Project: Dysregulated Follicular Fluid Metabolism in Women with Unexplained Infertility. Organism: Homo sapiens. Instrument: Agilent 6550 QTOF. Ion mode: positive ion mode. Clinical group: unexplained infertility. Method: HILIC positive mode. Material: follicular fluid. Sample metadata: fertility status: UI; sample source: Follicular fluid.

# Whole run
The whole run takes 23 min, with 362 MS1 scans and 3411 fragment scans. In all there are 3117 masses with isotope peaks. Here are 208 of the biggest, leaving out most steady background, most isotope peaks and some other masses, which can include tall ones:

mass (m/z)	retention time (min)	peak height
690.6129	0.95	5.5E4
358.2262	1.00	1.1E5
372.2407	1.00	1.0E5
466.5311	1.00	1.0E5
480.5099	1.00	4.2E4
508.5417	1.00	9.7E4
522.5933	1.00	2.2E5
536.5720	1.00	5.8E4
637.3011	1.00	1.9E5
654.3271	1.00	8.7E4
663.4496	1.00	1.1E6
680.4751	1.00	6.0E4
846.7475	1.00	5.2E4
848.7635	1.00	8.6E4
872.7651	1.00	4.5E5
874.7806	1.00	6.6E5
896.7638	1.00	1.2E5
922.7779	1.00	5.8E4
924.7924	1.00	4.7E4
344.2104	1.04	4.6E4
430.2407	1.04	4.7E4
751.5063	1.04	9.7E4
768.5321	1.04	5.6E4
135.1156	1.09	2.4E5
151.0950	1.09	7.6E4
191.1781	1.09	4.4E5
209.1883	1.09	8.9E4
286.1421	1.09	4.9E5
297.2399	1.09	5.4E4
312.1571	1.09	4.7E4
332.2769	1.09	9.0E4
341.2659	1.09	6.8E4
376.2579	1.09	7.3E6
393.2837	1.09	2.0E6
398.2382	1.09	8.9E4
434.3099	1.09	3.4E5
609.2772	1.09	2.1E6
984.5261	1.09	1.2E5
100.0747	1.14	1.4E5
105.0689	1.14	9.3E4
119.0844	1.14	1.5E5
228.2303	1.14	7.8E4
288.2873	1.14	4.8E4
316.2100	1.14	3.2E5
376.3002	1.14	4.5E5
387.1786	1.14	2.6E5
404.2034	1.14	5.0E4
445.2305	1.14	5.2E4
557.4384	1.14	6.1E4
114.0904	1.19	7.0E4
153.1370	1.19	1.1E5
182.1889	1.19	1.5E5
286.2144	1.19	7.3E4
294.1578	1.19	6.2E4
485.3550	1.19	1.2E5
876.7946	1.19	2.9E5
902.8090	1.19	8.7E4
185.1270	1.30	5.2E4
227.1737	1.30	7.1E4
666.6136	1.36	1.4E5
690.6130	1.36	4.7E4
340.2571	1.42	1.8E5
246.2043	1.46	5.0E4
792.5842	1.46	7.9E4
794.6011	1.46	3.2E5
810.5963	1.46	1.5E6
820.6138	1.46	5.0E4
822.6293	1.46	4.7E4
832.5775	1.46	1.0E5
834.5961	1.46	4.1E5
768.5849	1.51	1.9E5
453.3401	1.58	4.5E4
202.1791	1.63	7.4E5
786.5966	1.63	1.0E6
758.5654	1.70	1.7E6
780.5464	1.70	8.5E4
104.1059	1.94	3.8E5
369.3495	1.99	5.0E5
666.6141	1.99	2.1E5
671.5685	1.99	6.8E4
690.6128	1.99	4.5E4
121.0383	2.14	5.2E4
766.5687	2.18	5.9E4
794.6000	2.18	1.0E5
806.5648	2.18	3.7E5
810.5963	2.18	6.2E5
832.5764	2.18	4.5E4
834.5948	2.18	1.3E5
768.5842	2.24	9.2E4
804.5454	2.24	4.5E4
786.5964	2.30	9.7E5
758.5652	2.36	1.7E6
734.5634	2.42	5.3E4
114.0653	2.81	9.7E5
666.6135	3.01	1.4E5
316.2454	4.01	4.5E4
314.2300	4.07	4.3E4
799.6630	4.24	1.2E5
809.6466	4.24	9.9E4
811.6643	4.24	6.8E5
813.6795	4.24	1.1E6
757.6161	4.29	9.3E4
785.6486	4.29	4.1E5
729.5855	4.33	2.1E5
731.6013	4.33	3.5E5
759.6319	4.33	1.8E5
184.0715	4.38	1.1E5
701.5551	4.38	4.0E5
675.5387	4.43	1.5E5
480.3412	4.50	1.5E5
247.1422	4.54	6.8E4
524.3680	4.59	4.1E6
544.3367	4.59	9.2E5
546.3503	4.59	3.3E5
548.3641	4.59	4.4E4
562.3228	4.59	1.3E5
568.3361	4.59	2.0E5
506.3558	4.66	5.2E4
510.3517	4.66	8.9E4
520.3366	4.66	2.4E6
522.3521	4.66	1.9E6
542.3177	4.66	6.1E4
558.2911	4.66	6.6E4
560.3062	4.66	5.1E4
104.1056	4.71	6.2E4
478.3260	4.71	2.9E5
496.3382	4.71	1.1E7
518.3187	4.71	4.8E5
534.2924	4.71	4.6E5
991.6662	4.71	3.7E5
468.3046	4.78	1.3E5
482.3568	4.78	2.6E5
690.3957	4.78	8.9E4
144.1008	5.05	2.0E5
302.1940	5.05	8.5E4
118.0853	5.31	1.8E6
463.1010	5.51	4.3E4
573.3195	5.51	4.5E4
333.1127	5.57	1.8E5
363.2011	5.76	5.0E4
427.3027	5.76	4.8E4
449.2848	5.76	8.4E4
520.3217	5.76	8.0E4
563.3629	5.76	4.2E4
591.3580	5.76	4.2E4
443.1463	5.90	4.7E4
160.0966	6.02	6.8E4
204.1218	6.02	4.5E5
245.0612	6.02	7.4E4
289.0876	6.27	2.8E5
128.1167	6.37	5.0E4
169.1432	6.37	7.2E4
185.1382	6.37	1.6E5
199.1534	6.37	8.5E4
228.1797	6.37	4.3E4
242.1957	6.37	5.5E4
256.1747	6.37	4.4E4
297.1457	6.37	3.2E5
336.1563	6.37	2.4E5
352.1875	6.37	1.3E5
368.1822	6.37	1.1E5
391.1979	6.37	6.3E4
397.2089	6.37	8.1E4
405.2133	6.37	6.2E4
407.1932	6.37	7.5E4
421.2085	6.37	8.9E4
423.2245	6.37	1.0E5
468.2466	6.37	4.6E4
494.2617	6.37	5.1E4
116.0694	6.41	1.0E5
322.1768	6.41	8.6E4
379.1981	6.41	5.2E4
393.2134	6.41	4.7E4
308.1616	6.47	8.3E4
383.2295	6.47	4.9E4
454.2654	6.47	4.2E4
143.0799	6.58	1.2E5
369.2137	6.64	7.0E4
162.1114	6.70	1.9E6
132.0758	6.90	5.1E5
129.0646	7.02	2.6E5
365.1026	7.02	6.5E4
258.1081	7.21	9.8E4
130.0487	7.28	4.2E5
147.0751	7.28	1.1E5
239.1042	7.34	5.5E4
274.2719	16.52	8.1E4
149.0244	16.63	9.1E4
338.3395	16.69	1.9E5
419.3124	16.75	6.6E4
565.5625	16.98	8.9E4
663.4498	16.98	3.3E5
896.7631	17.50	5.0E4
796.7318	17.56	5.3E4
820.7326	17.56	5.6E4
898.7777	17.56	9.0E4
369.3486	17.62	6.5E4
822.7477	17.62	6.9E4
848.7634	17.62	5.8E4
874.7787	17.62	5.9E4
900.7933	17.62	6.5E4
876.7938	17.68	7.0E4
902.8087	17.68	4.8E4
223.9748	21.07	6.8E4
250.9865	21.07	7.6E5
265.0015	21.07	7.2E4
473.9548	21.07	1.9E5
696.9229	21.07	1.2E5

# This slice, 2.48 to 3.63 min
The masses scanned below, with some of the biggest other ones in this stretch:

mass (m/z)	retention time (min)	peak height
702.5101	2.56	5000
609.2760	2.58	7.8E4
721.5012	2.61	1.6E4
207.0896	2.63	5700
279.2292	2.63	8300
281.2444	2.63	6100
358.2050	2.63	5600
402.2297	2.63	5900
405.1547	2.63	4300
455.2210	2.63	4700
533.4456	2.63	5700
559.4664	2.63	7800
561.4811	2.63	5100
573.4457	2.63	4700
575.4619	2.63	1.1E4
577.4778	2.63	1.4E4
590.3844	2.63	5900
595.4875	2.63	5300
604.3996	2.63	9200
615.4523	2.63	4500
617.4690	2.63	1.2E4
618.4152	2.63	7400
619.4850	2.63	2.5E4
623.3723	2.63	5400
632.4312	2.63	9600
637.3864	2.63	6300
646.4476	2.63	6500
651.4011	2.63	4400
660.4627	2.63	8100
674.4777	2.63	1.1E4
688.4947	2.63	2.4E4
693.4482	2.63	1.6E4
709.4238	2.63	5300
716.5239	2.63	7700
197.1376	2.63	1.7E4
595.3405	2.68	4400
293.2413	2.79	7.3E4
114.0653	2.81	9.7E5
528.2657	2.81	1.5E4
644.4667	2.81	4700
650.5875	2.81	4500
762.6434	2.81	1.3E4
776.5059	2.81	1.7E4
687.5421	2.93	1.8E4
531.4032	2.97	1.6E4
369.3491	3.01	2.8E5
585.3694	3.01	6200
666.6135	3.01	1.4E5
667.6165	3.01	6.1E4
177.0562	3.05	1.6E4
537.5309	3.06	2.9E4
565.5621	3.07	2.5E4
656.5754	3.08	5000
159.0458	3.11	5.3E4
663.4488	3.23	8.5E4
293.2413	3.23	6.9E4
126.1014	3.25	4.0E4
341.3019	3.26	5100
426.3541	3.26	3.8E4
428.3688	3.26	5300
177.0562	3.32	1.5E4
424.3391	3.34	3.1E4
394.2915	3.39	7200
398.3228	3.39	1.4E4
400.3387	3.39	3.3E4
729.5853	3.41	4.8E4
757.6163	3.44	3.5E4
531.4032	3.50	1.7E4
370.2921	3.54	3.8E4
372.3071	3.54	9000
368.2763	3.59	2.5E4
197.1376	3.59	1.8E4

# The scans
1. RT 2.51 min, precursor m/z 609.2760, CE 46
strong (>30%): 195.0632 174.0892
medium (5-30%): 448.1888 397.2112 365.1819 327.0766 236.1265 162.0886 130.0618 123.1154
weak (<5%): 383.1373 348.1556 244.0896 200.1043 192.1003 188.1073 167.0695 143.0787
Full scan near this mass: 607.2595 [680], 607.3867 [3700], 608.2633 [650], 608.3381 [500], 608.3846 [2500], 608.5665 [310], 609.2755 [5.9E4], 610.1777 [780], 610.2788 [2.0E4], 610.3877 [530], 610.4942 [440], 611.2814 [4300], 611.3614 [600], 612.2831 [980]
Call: [M+H]+ of C33H40N2O9. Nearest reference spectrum Reserpine, COC(=O)C1C2CC3c4[nH]c5cc(OC)ccc5c4CCN3CC2CC(OC(=O)c2cc(OC)c(OC)c(OC)c2)C1OC; the fit is partial, so an isomer is as likely. (Alkaloids and derivatives > Yohimbine alkaloids).
Peaks:
162.0886 C10H12NO+
174.0892 C11H12NO+
192.1003 C11H14NO2+
195.0632 C10H11O4+
200.1043 C13H14NO+
348.1556 C22H22NO3+
365.1819 C22H25N2O3+
397.2112 C28H29O2+

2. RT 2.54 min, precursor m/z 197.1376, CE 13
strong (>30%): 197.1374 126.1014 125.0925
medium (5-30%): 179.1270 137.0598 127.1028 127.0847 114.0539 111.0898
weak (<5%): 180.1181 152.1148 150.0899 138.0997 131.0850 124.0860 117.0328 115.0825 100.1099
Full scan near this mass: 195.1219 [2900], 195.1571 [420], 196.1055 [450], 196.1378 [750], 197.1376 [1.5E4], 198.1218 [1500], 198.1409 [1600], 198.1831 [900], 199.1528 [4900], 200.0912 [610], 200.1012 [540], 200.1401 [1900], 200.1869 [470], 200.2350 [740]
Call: Precursor loses H2O to 179.1270. Low-mass fragments fit 150.0899 C9H12NO+, 127.0847 C6H11N2O+, 126.1014 C6H12N3+.

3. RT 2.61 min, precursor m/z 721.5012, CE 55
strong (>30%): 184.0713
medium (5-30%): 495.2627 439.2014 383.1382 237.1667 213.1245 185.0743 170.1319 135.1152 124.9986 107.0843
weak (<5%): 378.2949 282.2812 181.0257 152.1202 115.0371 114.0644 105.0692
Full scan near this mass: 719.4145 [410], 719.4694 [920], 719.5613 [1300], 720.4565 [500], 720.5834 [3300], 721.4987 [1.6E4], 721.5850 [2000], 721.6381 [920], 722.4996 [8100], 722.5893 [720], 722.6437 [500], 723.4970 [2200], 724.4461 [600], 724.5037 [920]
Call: Low-mass fragments fit 135.1152 C10H15+, 107.0843 C8H11+.

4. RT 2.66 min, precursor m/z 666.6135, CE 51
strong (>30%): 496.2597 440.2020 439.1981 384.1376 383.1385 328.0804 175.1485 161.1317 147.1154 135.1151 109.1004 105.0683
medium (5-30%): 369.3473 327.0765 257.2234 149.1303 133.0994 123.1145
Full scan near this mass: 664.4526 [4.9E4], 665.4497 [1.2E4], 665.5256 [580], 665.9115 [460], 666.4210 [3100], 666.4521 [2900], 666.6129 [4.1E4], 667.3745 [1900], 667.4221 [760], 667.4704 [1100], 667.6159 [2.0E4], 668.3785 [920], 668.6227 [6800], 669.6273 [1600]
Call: Tentative composition C45H80NO2+. Some main peaks are unassigned, so the spectrum may be mixed.

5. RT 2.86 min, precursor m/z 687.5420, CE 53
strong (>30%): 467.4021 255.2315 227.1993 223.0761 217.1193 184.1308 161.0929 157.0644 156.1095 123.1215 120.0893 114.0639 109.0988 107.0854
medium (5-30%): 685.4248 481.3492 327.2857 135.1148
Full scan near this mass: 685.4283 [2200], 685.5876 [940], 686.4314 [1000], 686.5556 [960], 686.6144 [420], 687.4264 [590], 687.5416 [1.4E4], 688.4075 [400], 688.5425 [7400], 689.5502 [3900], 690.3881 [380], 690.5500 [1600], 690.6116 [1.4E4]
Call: Tentative composition C45H76KO2+. Another ion of the same compound would help confirm this. Some main peaks are unassigned, so the spectrum may be mixed.

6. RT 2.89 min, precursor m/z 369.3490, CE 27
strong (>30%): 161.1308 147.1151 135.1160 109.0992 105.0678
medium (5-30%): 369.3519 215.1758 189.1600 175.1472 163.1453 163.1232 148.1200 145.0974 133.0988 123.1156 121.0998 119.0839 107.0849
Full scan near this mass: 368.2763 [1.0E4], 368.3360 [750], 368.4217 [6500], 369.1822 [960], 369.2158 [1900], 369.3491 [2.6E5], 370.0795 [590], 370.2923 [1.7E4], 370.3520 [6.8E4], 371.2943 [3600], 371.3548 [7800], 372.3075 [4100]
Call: The ion is C27H45+. Estimated probability 0.98.
Possible structures (probability):
CC(C)CCCC(C)C1CCC2C3C=CC4=CCCCC4(C)C3CCC12C as [M+H]+ (0.06)
Cholesterol, CC(C)CCCC(C)C1CCC2C3CC=C4CC(O)CCC4(C)C3CCC12C as [M+H-H2O]+ (0.05)
CC(C)CCCC(C)C1CC2C3CC=C4CC(O)CCC4(C)C3CCC2(C)C1 as [M+H-H2O]+ (0.04)
not listed (0.85)
Peaks:
105.0678 C8H9+
107.0849 C8H11+
109.0992 C8H13+
119.0839 C9H11+
121.0998 C9H13+
123.1156 C9H15+
133.0988 C10H13+
135.1160 C10H15+
147.1151 C11H15+
161.1308 C12H17+
175.1472 C13H19+ (C14H26 lost)
369.3519 C27H45+ precursor

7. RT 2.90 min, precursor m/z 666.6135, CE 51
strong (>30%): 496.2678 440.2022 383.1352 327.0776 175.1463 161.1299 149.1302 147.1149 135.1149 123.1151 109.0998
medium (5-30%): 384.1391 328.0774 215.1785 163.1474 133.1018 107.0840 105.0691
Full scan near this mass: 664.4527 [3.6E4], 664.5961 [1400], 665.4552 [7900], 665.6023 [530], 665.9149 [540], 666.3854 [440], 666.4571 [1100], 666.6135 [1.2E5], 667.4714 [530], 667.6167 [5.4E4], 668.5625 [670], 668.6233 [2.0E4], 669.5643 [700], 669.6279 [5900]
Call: Ion C45H80NO2+, likely [M+NH4]+ of C45H76O2; structure open. Estimated probability 0.81. Likely class: Steroids and steroid derivatives.
Peaks:
105.0691 C8H9+
107.0840 C8H11+
109.0998 C8H13+
123.1151 C9H15+
135.1149 C10H15+
147.1149 C11H15+
149.1302 C11H17+
161.1299 C12H17+
175.1463 C13H19+

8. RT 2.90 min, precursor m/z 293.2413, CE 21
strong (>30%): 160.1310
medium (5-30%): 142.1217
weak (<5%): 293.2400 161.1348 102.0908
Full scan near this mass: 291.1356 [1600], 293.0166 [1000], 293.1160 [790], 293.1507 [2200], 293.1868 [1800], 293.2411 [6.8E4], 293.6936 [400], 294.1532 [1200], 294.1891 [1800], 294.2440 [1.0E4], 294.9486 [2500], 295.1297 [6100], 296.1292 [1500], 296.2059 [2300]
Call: Tentatively Edetol, CC(O)CN(CCN(CC(C)O)CC(C)O)CC(C)O (C14H32N2O4, [M+H]+). Estimated probability 0.53.
Possible structures for C14H32N2O4 [M+H]+ (probability):
Edetol, CC(O)CN(CCN(CC(C)O)CC(C)O)CC(C)O (0.53)
not listed (0.47)
Peaks:
102.0908 C5H12NO+ (C9H21NO3 lost)
142.1217 C8H16NO+
160.1310 C8H18NO2+ (C6H15NO2 lost)
293.2400 C14H33N2O4+ precursor

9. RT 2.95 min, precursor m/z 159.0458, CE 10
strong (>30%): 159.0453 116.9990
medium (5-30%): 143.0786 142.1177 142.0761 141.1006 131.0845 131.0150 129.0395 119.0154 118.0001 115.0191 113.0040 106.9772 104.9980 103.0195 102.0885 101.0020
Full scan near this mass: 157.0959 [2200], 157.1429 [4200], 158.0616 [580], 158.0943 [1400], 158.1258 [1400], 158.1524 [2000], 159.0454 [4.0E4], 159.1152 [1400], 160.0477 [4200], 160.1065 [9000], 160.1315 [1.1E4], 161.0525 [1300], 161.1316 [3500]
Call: Precursor loses C2H4 to 131.0150, C3H6 to 116.9990, C2H6O to 113.0040.

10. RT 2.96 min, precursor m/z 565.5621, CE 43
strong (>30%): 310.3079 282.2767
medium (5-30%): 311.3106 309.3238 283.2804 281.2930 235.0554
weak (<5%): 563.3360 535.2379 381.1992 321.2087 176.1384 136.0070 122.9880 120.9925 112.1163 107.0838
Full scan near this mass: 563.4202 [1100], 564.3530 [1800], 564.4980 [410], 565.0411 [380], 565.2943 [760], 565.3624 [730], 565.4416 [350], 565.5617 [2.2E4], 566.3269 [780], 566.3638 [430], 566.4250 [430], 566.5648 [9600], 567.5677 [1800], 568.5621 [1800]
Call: Likely N-[2-(hexadecanoylamino)ethyl]octadecanamide, CCCCCCCCCCCCCCCCCC(=O)NCCNC(=O)CCCCCCCCCCCCCCC or a close isomer (C36H72N2O2, [M+H]+). Estimated probability 0.71.
Peaks:
282.2767 C18H36NO+
309.3238 C20H41N2+
310.3079 C20H40NO+

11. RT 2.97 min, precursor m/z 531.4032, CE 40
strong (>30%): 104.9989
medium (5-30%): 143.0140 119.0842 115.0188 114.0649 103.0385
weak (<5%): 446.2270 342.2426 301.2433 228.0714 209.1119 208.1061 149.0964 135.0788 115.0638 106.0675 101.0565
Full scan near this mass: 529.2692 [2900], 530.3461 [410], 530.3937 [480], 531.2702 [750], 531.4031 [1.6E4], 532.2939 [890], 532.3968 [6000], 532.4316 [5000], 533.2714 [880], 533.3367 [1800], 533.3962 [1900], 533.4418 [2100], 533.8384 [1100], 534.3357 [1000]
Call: Low-mass fragments fit 119.0842 C9H11+, 114.0649 C4H8N3O+.

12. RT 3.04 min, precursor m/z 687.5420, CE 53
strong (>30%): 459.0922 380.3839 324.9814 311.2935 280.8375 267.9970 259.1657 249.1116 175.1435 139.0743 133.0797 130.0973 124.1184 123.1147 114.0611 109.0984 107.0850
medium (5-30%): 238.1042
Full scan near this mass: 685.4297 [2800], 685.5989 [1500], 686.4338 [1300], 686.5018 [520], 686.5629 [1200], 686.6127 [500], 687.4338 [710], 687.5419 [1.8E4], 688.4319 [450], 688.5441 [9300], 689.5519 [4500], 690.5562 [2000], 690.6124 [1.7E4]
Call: Elutes with scan 7, and together they fit one molecule, C45H76O2, as [M+NH4]+ there and [M+K]+ here. That would make the ion C45H76KO2+.

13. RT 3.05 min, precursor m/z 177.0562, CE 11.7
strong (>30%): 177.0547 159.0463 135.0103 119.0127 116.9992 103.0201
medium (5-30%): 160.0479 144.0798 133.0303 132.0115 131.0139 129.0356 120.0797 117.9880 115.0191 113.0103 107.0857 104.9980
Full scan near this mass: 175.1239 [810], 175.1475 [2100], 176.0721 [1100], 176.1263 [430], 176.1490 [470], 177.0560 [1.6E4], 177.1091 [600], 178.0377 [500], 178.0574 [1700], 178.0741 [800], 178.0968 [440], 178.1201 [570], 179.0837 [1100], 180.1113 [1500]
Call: Likely aluminium adduct ion: AlC5H12NO4+. Estimated probability 0.73.

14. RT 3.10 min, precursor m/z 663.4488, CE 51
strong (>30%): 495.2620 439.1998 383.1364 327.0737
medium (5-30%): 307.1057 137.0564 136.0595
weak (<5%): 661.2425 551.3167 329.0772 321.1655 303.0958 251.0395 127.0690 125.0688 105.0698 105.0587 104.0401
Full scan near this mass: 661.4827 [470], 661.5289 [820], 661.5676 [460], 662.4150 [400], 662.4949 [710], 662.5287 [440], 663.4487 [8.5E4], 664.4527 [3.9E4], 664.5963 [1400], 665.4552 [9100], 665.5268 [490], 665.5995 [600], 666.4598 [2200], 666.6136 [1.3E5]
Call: The ion is C42H64O4P+.

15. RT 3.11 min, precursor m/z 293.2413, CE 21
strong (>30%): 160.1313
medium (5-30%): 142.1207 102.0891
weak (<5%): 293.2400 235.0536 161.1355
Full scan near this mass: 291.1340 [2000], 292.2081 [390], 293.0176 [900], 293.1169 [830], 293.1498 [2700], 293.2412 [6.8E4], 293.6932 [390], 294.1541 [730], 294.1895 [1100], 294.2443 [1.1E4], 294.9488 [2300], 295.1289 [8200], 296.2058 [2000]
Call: Tentatively Edetol, CC(O)CN(CCN(CC(C)O)CC(C)O)CC(C)O (C14H32N2O4, [M+H]+). Estimated probability 0.53.
Possible structures for C14H32N2O4 [M+H]+ (probability):
Edetol, CC(O)CN(CCN(CC(C)O)CC(C)O)CC(C)O (0.53)
not listed (0.47)
Peaks:
142.1207 C8H16NO+
160.1313 C8H18NO2+ (C6H15NO2 lost)
293.2400 C14H33N2O4+ precursor

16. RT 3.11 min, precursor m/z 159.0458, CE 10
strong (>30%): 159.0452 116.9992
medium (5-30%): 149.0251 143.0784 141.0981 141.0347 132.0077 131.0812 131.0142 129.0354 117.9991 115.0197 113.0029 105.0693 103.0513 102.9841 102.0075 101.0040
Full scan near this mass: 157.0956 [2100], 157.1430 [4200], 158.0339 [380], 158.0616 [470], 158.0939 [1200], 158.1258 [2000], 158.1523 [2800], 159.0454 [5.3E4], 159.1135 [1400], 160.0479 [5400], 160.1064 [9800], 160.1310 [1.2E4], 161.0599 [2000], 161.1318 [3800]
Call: Precursor loses H2O to 141.0347, C2H4 to 131.0142, CH2O to 129.0354, C3H6 to 116.9992.

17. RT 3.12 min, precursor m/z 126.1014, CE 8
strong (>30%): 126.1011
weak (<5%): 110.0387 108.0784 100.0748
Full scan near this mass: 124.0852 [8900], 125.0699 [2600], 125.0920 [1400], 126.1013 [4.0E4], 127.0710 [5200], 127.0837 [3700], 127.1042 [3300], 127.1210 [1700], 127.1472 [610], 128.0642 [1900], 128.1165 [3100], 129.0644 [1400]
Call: The ion is C6H12N3+. A better scan would help confirm this.

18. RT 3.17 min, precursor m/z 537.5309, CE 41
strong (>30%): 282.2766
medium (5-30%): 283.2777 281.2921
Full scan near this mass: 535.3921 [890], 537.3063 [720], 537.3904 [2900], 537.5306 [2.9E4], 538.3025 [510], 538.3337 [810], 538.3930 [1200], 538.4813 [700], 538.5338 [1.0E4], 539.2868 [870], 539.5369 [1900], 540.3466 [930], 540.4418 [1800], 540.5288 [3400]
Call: [M+H]+ of C34H68N2O2; a weak lead is N-[2-(hexadecanoylamino)ethyl]hexadecanamide, CCCCCCCCCCCCCCCC(=O)NCCNC(=O)CCCCCCCCCCCCCCC or something close to it. Estimated probability 0.65. Likely class: Fatty Acyls.
Peaks:
281.2921 C18H37N2+
282.2766 C18H36NO+

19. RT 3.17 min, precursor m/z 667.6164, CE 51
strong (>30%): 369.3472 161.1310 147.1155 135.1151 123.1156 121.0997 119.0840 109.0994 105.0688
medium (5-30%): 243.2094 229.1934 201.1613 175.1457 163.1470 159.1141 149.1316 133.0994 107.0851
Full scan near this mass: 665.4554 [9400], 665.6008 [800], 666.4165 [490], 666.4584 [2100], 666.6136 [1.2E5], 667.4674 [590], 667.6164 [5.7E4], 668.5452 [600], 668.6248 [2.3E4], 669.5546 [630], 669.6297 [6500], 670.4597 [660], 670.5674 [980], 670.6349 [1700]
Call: Probably CE 18:2, C45H76O2, as [M+NH4]+. What was isolated is the M+1 isotope of that ion. Estimated probability 0.75.

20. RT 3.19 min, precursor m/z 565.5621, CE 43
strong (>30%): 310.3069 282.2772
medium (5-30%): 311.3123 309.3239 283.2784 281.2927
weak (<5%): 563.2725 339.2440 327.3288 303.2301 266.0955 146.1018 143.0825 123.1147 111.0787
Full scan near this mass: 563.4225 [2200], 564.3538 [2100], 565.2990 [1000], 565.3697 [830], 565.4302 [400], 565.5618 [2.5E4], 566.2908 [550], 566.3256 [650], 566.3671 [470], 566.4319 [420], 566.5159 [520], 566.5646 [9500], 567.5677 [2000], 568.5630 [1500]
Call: The ion is C36H73N2O2+.

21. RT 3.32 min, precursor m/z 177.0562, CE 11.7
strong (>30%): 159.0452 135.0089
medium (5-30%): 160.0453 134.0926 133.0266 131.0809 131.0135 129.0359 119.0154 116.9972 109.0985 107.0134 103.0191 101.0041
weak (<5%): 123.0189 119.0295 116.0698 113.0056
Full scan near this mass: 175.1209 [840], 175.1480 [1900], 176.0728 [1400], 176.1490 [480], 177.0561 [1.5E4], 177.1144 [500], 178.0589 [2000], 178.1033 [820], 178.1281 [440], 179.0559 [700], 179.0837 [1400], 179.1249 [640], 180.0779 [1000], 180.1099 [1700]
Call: Likely aluminium adduct ion: AlC5H12NO4+. Estimated probability 0.73.

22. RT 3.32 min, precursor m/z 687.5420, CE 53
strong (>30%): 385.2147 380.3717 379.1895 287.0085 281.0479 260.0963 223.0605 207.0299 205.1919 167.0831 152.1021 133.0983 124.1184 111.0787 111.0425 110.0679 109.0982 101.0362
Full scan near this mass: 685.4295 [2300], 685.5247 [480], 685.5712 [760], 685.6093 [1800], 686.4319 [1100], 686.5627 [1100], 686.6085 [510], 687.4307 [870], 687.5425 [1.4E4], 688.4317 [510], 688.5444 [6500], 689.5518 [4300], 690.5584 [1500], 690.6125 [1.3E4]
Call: This mass peaks at the same time as that of scan 7, and together they fit one molecule, C45H76O2, as [M+NH4]+ there and [M+K]+ here. The ion is then C45H76KO2+.

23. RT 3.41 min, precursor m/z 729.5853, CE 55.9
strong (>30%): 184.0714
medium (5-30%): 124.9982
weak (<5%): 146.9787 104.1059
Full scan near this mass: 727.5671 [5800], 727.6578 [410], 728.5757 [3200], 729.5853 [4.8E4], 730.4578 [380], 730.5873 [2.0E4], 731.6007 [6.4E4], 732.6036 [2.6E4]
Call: Ion C41H82N2O6P+, likely [M+H]+ of C41H81N2O6P; structure open. Estimated probability 0.99. Likely class: Sphingolipids.
Peaks:
124.9982 C2H6O4P+
184.0714 C5H15NO4P+

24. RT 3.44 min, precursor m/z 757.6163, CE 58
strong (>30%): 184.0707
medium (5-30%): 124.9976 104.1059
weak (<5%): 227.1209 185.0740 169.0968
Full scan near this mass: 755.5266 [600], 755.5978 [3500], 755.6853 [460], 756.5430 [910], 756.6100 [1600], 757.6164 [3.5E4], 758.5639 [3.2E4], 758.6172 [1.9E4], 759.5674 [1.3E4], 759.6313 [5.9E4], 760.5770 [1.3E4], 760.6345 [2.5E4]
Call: Level 3: SM 38:2;O2 | C43H85N2O6P | [M+H]+.
Peaks:
104.1059 C5H14NO+
184.0707 C5H15NO4P+

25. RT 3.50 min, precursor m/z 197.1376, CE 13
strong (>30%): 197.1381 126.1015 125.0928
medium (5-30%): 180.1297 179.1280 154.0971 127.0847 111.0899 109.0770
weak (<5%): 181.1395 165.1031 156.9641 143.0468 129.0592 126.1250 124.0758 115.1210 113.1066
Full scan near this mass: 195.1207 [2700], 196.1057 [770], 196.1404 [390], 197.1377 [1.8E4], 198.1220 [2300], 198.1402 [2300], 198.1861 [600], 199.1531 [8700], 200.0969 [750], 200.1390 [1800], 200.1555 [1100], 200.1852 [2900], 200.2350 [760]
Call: Low-mass fragments fit 126.1015 C6H12N3+.

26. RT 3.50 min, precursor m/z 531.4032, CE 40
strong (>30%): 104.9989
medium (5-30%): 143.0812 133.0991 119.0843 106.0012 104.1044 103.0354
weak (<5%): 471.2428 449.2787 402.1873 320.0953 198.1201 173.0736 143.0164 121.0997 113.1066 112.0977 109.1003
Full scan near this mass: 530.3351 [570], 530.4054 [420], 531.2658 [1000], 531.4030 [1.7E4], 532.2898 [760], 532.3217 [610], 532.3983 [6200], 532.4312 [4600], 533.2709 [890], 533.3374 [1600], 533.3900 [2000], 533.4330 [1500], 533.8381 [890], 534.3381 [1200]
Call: Tentative composition C30H59O5S+. This spectrum alone may not be enough to confirm it. Estimated probability 0.57.
Possible structures for C30H58O5S [M+H]+ (probability):
Didodecyl 3,3'-sulphinylbispropionate, CCCCCCCCCCCCOC(=O)CC[S+]([O-])CCC(=O)OCCCCCCCCCCCC (0.07)
CCCCCCCCCCCCOC(=O)CCSCC(O)C(=O)OCCCCCCCCCCCC (0.06)
CCCCCCCCCCCCOC(=O)CCSCCC(=O)OCCCCCCCCCCCCO (in silico) (0.03)
not listed (0.84)
Peaks:
104.9989 C3H5O2S+
119.0843 C9H11+
133.0991 C10H13+

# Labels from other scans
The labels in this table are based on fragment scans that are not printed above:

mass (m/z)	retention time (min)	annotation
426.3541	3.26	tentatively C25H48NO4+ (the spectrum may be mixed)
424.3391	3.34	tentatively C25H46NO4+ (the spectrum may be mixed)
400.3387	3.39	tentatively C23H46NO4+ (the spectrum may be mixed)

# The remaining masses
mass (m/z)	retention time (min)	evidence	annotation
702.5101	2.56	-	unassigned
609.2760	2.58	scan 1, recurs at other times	tentatively Reserpine or an isomer, C33H40N2O9 [M+H]+, often an added standard (perhaps background, or a peak's tail)
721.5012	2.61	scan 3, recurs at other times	unassigned (perhaps background, or a peak's tail)
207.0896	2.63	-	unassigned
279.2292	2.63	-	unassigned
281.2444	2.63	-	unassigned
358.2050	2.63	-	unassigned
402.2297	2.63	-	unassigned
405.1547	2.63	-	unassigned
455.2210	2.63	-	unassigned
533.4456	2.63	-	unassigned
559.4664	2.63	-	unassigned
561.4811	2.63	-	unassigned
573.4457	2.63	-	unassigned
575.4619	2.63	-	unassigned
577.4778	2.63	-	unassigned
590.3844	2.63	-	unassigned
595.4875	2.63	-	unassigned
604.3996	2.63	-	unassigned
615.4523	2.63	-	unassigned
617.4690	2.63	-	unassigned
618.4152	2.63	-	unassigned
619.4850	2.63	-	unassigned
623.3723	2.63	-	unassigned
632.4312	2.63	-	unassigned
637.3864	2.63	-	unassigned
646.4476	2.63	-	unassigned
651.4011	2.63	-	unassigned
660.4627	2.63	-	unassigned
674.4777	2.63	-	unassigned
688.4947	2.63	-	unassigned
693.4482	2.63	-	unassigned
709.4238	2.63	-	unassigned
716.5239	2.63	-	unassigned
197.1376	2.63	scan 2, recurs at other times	unassigned (perhaps background, or a peak's tail)
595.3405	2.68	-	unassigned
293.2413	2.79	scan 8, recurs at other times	tentatively Edetol, C14H32N2O4 [M+H]+, usually a lab contaminant (perhaps background, or a peak's tail)
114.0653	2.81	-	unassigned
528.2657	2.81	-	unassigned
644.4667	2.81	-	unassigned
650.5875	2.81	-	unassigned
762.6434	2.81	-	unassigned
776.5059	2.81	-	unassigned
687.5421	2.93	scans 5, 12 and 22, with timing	probably [M+K]+ of the molecule that gives 666.6135 (C45H76O2)
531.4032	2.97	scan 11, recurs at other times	unassigned (perhaps background, or a peak's tail)
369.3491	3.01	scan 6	C27H45+
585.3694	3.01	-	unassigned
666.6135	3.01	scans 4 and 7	probably C45H76O2 [M+NH4]+
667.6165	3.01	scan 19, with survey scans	probably an isotope peak of 666.6135
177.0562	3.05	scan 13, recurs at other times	probably an aluminium adduct ion (perhaps background, or a peak's tail)
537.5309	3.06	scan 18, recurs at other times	tentatively N-[2-(hexadecanoylamino)ethyl]hexadecanamide or an isomer, C34H68N2O2 [M+H]+, usually a lab contaminant (perhaps background, or a peak's tail)
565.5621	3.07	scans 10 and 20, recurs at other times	likely N-[2-(hexadecanoylamino)ethyl]octadecanamide or an isomer, C36H72N2O2 [M+H]+, usually a lab contaminant (perhaps background, or a peak's tail)
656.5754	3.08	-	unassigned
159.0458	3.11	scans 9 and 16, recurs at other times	unassigned (perhaps background, or a peak's tail)
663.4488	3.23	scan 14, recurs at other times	probably C42H64O4P+ (perhaps background, or a peak's tail)
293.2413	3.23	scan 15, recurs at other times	tentatively Edetol, C14H32N2O4 [M+H]+, usually a lab contaminant (perhaps background, or a peak's tail)
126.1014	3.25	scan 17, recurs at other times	probably C6H12N3+ (perhaps background, or a peak's tail)
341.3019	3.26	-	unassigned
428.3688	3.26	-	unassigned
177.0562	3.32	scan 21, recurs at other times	probably an aluminium adduct ion (perhaps background, or a peak's tail)
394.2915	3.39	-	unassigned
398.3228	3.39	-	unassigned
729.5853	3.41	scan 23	probably C41H81N2O6P [M+H]+
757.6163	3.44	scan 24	SM 38:2;O2, C43H85N2O6P [M+H]+
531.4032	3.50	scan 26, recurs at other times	tentatively C30H59O5S+ (perhaps background, or a peak's tail)
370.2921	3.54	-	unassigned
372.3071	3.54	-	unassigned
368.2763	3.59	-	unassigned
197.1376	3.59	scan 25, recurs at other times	unassigned (perhaps background, or a peak's tail)

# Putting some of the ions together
- At 3.01 min, 2 masses probably come from one molecule, C45H76O2: 666.6135 [M+NH4]+ and 687.5421 [M+K]+.